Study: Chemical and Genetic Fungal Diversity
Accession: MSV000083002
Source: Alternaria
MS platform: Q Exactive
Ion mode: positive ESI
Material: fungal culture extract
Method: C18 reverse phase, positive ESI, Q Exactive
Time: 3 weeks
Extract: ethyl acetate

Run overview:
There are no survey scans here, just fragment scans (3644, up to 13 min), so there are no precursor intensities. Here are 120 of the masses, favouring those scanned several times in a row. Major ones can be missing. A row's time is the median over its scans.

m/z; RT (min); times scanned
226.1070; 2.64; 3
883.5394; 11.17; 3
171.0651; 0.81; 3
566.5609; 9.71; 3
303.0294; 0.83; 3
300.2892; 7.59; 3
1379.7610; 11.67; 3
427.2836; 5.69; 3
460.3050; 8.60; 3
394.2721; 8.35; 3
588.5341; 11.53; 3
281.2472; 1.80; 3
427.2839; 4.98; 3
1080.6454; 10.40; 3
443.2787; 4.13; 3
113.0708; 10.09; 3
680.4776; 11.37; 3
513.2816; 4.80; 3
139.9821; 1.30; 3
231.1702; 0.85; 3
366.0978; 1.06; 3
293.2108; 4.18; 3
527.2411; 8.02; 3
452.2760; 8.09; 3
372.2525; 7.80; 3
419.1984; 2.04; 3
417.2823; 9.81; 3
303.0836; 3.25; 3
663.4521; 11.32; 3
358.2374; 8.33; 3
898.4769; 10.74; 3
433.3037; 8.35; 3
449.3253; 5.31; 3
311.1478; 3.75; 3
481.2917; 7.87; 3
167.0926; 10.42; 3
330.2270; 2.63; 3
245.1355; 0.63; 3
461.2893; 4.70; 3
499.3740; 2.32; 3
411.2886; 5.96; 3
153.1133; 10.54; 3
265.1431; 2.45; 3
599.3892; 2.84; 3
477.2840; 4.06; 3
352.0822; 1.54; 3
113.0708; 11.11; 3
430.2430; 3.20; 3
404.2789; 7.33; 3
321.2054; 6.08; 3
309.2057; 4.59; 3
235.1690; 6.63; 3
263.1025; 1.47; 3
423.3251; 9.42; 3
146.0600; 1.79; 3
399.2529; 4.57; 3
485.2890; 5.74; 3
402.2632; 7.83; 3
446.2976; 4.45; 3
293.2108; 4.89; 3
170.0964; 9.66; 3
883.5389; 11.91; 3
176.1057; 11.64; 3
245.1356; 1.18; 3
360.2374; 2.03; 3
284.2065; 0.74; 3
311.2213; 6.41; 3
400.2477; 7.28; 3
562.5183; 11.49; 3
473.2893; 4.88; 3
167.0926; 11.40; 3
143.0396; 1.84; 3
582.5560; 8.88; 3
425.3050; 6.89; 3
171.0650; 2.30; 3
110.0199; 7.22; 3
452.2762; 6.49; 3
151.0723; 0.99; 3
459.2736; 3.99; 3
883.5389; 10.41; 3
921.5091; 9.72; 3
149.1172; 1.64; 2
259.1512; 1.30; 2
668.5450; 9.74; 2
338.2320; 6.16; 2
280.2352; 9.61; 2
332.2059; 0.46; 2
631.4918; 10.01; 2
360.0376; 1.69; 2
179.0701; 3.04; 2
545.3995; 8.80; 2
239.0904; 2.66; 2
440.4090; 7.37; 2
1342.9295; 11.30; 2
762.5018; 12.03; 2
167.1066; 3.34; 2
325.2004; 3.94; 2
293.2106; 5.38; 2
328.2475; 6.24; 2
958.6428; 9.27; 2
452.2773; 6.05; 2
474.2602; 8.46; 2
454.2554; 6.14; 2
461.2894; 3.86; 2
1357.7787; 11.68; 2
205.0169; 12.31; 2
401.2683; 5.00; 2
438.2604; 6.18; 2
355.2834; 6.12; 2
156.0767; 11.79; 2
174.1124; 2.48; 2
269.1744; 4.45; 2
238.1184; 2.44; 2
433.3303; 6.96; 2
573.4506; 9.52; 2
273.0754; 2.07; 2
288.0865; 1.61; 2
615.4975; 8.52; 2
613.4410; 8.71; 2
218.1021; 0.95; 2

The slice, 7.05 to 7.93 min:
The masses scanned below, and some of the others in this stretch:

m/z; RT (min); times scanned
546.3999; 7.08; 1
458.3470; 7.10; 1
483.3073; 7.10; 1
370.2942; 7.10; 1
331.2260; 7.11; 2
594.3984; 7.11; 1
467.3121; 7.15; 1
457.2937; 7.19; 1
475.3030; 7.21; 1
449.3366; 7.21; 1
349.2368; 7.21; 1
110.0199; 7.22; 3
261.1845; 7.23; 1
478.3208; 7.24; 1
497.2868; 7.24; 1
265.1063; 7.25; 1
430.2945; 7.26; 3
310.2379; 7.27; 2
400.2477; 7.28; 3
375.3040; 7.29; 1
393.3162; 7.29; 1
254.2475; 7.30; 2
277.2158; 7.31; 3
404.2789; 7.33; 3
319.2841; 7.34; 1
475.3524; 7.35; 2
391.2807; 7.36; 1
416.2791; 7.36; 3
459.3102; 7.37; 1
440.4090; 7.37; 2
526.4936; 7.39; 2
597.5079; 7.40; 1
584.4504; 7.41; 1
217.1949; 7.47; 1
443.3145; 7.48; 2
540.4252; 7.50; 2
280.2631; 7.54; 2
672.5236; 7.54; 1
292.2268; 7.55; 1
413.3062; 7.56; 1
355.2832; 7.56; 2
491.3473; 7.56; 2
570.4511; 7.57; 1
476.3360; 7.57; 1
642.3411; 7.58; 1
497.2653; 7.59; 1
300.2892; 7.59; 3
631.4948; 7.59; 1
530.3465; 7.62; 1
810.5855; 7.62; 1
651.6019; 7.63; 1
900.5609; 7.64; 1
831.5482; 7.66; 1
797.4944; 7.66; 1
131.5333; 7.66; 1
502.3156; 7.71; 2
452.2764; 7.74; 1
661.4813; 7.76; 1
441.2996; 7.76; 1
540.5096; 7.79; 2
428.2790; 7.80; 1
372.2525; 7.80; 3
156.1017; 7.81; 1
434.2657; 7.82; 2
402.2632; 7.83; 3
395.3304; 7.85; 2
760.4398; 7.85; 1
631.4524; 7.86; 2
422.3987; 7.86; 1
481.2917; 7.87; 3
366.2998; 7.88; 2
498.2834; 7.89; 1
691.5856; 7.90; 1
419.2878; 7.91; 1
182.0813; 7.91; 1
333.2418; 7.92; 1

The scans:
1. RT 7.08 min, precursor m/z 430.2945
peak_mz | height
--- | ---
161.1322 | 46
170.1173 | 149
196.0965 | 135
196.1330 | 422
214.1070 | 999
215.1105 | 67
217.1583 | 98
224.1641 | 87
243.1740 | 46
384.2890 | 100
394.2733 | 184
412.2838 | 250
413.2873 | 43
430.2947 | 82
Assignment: C26H40NO4+; most likely C26H39NO4 as [M+H]+. No structure assigned. Confidence 0.98.
Possible structures for C26H39NO4 [M+H]+ (probability):
  CCC(C)c1c(O)c(C(=O)C2C3C(C)CC(C)CC3C=CC2C2(C)OC2C)c(O)n1C (0.47)
  CC(C)CC1C(=O)C(=C(O)C2C3C(C)CC(C)CC3C=CC2C2(C)OC2C)C(=O)N1C (0.15)
  C=C(C(C)O)C1C=CC2CC(C)CC(C)C2C1C(O)=C1C(=O)C(C(C)CC)N(C)C1=O (0.10)
  CCC(C)C1C(=O)C2(C(=O)C3C4C(C)CC(C)CC4C=CC3C(C)(O)C2C)C(=O)N1C (0.09)
  not listed (0.19)

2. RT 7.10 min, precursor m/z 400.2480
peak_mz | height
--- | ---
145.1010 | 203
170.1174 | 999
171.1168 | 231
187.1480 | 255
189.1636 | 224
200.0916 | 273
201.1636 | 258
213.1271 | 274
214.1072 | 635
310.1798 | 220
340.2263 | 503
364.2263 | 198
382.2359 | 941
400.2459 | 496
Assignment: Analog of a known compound (CCC(C)c1c(O)c(C(=O)C2C3C(C)CC(C)CC3C=CC2C2(C)OC2C)c(O)n1C); mass difference -30.0470, -C2H6. Formula C24H33NO4, [M+H]+. The formula is firmer than the structure.

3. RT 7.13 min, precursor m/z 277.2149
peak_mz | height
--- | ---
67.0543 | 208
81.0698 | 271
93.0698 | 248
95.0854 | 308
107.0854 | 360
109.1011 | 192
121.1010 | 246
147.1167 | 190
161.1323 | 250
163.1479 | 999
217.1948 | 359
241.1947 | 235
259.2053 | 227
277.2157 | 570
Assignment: Peaks explained: 163.1479 C12H19+, 107.0854 C8H11+. Composition C18H29O2+; not identified further. Confidence 1.00.

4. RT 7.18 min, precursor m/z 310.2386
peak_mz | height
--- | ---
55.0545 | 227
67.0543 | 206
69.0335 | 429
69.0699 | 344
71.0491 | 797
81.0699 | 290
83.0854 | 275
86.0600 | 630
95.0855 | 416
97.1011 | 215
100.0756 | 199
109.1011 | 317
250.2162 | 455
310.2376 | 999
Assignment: Assigned product ions: 86.0600 C4H8NO+, 71.0491 C4H7O+. Composition C18H32NO3+; not identified further. Confidence 0.99.

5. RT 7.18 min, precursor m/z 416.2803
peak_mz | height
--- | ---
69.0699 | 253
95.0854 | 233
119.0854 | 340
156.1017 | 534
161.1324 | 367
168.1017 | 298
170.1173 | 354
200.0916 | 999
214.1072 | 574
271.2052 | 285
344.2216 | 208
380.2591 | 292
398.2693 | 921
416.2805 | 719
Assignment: Assigned product ions: 398.2693 C25H36NO3+, 200.0916 C9H14NO4+. C25H38NO4+; most likely C25H37NO4 as [M+H]+. No structure assigned. Confidence 0.95.
Possible structures for C25H37NO4 [M+H]+ (probability):
  CC1CC(C)C2C(C=CC(C3(C)OC3C)C2C(=O)C2=C(O)C(C(C)C)N(C)C2=O)C1 (0.38)
  CCC(C)C1C(=O)C(=C(O)C2C(C3OC3C)C(C)=CC3CCCC(C)C32)C(=O)N1C (0.05)
  not listed (0.57)

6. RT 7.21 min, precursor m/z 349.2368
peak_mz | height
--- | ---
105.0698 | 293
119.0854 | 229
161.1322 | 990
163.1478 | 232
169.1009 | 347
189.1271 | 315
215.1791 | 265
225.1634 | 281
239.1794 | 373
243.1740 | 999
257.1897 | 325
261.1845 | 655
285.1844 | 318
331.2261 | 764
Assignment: Composition C21H33O4+; not identified further. Confidence 1.00.

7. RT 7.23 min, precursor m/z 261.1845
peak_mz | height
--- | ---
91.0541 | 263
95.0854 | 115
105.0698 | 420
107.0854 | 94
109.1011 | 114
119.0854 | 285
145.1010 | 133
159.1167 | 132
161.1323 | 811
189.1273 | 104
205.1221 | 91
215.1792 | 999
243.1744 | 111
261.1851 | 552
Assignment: Composition C17H25O2+; not identified further. Confidence 1.00. Likely class: Prenol lipids.

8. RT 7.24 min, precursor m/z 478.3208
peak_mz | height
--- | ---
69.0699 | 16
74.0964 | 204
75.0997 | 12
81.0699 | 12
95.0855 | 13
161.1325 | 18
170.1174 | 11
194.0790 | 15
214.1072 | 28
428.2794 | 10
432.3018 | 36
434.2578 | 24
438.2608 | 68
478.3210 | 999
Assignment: Tentatively CCN=C1C=CC(=C(c2ccc(N(CC)CC)cc2)c2ccc(N(CC)CC)cc2)c2ccccc21 (C33H39N3, [M+H]+). Confidence 0.68.
Possible structures for C33H39N3 [M+H]+ (probability):
  CCN=C1C=CC(=C(c2ccc(N(CC)CC)cc2)c2ccc(N(CC)CC)cc2)c2ccccc21 (0.68)
  not listed (0.32)

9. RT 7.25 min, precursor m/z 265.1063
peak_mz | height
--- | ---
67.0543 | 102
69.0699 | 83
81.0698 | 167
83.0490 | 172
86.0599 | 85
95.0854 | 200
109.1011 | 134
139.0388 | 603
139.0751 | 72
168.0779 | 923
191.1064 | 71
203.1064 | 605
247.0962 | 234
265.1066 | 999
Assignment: Fragments: 247.0962 C14H15O4+, 203.1064 C13H15O2+, 139.0388 C7H7O3+, 95.0854 C7H11+, 83.0490 C5H7O+, 81.0698 C6H9+. Composition C14H17O5+; not identified further. Confidence 1.00.

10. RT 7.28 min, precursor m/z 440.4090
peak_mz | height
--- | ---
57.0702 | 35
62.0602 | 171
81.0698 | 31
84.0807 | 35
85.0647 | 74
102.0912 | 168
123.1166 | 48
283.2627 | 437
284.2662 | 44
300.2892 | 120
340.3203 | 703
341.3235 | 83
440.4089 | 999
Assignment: C27H54NO3+; most likely C27H53NO3 as [M+H]+. No structure assigned. Confidence 0.98. Likely class: Fatty Acyls.
Possible structures for C27H53NO3 [M+H]+ (probability):
  CCCCCCCCCCCCCCCC(=O)OCCN1C(C)(C)CC(O)CC1(C)C (in silico) (0.20)
  not listed (0.80)

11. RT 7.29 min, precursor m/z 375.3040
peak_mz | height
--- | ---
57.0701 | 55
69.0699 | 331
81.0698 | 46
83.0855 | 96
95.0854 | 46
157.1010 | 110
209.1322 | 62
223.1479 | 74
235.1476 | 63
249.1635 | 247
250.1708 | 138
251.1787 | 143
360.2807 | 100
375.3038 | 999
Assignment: Assigned ions: 251.1787 C19H23+, 249.1635 C19H21+, 157.1010 C12H13+, 69.0699 C5H9+. Composition C28H39+; not identified further. Confidence 1.00.

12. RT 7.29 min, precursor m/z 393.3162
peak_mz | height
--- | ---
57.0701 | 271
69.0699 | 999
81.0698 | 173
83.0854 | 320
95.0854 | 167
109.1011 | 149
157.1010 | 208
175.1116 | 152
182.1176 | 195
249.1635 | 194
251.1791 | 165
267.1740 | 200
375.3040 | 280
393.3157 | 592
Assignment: Fragment formulas: 375.3040 C28H39+, 83.0854 C6H11+, 69.0699 C5H9+. Composition C28H41O+; not identified further. Confidence 0.97.

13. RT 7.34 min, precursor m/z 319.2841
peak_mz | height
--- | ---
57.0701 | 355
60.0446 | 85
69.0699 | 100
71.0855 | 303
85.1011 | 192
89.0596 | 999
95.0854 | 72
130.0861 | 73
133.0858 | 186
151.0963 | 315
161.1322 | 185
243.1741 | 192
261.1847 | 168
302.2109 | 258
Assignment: Tentative: Triethylene Glycol Monododecyl Ether (C18H38O4, [M+H]+), CCCCCCCCCCCCOCCOCCOCCO, or a close isomer. The spectrum does not place double bonds or branches.

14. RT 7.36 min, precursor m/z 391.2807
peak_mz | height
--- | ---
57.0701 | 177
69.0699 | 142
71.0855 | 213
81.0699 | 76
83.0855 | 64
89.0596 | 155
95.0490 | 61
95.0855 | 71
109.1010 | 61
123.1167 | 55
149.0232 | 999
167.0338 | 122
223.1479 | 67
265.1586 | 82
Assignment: Low-mass fragments fit 89.0596 C4H9O2+, 81.0699 C6H9+, 71.0855 C5H11+, 69.0699 C5H9+, 57.0701 C4H9+.

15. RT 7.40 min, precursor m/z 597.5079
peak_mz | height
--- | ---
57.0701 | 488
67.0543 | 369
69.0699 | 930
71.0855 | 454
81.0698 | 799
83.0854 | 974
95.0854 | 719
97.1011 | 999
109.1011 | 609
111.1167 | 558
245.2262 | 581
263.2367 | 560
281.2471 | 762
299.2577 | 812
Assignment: Composition C36H69O6+; not identified further. Confidence 0.92. Likely class: Fatty Acyls.

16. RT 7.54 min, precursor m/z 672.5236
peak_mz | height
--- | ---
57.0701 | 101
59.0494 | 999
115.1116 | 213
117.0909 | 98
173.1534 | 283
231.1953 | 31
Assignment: C34H74NO11+; most likely C34H70O11 as [M+NH4]+. No structure assigned. Confidence 0.98. Likely class: Organooxygen compounds.
Possible structures for C34H70O11 [M+NH4]+ (probability):
  CCCCOC(C)COC(C)COC(C)COC(C)COC(C)COC(C)COC(C)COC(C)COC(C)COC(C)CO (0.20)
  CCCCOCC(C)OCC(C)OCC(C)OCC(C)OCC(C)OCC(C)OCC(C)OCC(C)OCC(C)OCC(C)O (in silico) (0.18)
  not listed (0.62)

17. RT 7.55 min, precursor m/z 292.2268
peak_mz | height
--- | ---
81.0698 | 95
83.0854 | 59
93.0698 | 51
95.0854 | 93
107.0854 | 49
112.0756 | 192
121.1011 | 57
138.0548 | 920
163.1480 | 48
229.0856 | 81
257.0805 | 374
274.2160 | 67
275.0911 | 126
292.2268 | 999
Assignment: Composition C18H30NO2+; not identified further. Confidence 0.99.

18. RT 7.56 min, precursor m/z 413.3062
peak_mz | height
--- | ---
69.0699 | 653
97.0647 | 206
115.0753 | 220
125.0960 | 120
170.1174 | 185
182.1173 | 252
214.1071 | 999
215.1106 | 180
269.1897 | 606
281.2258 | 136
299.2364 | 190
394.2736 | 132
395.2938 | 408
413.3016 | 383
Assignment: Low-mass fragments fit 170.1174 C9H16NO2+, 125.0960 C8H13O+, 115.0753 C6H11O2+, 97.0647 C6H9O+, 69.0699 C5H9+.

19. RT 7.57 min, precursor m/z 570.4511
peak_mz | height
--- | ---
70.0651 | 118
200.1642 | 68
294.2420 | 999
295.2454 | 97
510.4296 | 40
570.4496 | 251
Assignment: Tentative composition C36H60NO4+. Another ion of the same compound would help confirm this. Confidence 0.51.

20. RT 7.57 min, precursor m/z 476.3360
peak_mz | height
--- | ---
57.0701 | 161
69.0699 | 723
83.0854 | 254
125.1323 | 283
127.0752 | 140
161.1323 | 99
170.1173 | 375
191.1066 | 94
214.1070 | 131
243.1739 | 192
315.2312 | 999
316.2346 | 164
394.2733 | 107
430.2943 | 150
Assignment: Peaks explained: 315.2312 C21H31O2+, 243.1739 C17H23O+, 170.1173 C9H16NO2+, 125.1323 C9H17+, 83.0854 C6H11+, 69.0699 C5H9+. Tentative composition C28H46NO5+. Confidence 0.54.

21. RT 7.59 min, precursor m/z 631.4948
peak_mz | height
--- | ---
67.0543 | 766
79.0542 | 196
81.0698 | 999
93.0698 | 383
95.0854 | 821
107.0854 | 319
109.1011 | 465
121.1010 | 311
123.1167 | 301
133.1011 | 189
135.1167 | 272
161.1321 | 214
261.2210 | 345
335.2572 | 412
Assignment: Tentative formulas, best first: C36H71O6S+ 0.10. Low-mass fragments fit 109.1011 C8H13+, 95.0854 C7H11+, 93.0698 C7H9+, 81.0698 C6H9+, 67.0543 C5H7+.

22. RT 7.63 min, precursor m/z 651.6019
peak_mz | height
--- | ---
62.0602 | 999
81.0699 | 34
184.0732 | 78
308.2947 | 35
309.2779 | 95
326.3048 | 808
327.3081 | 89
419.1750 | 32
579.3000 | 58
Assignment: Composition C40H79N2O4+; not identified further. Confidence 1.00. Likely class: Organonitrogen compounds.

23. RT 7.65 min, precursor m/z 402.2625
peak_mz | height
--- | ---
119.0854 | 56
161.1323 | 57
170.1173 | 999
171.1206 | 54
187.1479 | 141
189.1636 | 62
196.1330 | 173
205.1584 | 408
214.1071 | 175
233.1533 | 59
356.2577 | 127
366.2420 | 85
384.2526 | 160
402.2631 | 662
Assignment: Peaks explained: 205.1584 C14H21O+, 170.1173 C9H16NO2+. C24H36NO4+; most likely C24H35NO4 as [M+H]+. No structure assigned. Confidence 0.95.

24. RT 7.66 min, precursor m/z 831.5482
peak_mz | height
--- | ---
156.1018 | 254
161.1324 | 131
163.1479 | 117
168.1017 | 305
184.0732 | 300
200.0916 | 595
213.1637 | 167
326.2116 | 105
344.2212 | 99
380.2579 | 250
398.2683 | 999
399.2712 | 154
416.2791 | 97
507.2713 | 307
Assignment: Low-mass fragments fit 163.1479 C12H19+, 161.1324 C12H17+, 156.1018 C8H14NO2+.

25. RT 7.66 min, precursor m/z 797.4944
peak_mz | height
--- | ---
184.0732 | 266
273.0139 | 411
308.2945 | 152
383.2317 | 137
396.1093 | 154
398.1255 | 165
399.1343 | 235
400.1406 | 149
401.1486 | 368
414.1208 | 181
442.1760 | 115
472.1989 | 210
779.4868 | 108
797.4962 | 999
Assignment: Unknown.

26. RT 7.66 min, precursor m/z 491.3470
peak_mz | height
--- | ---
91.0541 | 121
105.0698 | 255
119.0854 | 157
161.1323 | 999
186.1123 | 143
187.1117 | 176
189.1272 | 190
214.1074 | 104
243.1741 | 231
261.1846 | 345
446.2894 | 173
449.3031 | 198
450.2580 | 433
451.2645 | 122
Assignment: Neutral losses: C2H7N to 446.2894. Low-mass fragments fit 161.1323 C12H17+, 119.0854 C9H11+, 105.0698 C8H9+, 91.0541 C7H7+.

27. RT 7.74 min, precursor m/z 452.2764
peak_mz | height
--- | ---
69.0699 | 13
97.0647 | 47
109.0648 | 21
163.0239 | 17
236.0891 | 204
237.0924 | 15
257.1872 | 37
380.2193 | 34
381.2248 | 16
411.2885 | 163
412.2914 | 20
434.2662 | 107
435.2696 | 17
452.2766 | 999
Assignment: C26H39NNaO4+; most likely C26H39NO4 as [M+Na]+. No structure assigned. Confidence 0.97.

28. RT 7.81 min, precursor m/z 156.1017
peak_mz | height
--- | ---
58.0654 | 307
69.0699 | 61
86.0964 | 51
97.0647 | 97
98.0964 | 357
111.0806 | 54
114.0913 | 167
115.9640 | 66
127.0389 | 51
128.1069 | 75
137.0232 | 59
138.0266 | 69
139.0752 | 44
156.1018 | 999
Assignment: C8H14NO2+; most likely C8H13NO2 as [M+H]+. No structure assigned. Confidence 0.78.

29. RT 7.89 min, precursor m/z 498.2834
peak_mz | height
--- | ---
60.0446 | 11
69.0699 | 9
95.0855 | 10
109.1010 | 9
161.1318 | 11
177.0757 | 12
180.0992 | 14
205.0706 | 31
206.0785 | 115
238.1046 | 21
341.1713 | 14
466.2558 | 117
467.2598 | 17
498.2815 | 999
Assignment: Tentative formulas, best first: C22H45NO9P+ 0.39. Low-mass fragments fit 161.1318 C12H17+, 109.1010 C8H13+, 95.0855 C7H11+, 69.0699 C5H9+, 60.0446 C2H6NO+.

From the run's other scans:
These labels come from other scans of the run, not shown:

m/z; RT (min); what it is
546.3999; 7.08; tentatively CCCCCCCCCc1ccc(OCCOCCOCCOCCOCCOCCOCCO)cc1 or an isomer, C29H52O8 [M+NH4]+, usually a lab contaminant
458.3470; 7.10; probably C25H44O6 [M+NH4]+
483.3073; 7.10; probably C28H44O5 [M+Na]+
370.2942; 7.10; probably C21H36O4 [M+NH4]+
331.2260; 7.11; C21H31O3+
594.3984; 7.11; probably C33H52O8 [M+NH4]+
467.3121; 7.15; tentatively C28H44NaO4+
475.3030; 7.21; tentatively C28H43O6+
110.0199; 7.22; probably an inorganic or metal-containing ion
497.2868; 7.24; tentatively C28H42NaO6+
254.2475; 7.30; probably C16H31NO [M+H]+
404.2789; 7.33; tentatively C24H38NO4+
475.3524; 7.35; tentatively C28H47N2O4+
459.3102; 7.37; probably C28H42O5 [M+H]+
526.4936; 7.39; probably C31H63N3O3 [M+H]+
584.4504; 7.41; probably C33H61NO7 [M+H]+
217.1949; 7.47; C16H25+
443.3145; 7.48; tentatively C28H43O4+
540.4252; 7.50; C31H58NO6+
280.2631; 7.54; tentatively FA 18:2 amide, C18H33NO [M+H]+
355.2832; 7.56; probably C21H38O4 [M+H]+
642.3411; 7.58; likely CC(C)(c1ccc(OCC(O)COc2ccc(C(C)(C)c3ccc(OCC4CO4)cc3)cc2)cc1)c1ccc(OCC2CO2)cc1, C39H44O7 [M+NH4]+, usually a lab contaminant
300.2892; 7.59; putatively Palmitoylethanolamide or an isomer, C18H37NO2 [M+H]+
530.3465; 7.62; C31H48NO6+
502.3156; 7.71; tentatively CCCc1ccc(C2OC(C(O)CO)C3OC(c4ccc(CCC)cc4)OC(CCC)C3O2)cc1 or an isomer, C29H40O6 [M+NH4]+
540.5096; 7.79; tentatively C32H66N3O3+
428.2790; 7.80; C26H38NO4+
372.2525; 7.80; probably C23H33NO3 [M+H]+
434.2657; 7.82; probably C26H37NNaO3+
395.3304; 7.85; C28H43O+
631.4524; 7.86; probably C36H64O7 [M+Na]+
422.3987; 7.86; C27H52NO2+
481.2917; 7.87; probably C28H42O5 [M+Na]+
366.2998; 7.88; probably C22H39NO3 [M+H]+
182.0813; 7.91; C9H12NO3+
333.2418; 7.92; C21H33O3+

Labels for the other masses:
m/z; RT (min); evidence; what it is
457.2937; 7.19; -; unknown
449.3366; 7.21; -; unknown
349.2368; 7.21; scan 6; C21H33O4+
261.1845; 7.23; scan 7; C17H25O2+
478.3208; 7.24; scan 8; tentatively CCN=C1C=CC(=C(c2ccc(N(CC)CC)cc2)c2ccc(N(CC)CC)cc2)c2ccccc21, C33H39N3 [M+H]+, usually a lab contaminant
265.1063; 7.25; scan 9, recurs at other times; C14H17O5+ (perhaps background, or a peak's tail)
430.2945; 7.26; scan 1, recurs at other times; probably C26H39NO4 [M+H]+ (perhaps background, or a peak's tail)
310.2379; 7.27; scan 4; C18H32NO3+
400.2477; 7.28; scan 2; probably C24H33NO4 [M+H]+
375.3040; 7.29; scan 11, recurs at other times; C28H39+ (perhaps background, or a peak's tail)
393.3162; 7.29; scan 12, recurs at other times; C28H41O+ (perhaps background, or a peak's tail)
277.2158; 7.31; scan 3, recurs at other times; C18H29O2+ (perhaps background, or a peak's tail)
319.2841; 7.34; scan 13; tentatively Triethylene Glycol Monododecyl Ether or an isomer, C18H38O4 [M+H]+, usually a lab contaminant
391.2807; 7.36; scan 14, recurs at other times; unknown (perhaps background, or a peak's tail)
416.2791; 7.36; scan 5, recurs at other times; probably C25H37NO4 [M+H]+ (perhaps background, or a peak's tail)
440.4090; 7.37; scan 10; probably C27H53NO3 [M+H]+
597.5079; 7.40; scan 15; C36H69O6+
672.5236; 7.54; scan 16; probably C34H70O11 [M+NH4]+
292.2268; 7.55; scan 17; C18H30NO2+
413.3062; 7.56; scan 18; unknown
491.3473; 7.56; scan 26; unknown
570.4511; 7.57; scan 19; tentatively C36H60NO4+
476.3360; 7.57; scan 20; tentatively C28H46NO5+
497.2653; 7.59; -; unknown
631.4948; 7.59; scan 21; unknown
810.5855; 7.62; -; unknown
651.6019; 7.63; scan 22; C40H79N2O4+
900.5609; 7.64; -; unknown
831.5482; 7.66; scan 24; unknown
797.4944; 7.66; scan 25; unknown
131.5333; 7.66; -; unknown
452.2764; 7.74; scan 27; probably C26H39NO4 [M+Na]+
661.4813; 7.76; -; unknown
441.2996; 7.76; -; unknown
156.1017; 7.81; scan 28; probably C8H13NO2 [M+H]+
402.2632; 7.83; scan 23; probably C24H35NO4 [M+H]+
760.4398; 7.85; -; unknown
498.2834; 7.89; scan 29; unknown
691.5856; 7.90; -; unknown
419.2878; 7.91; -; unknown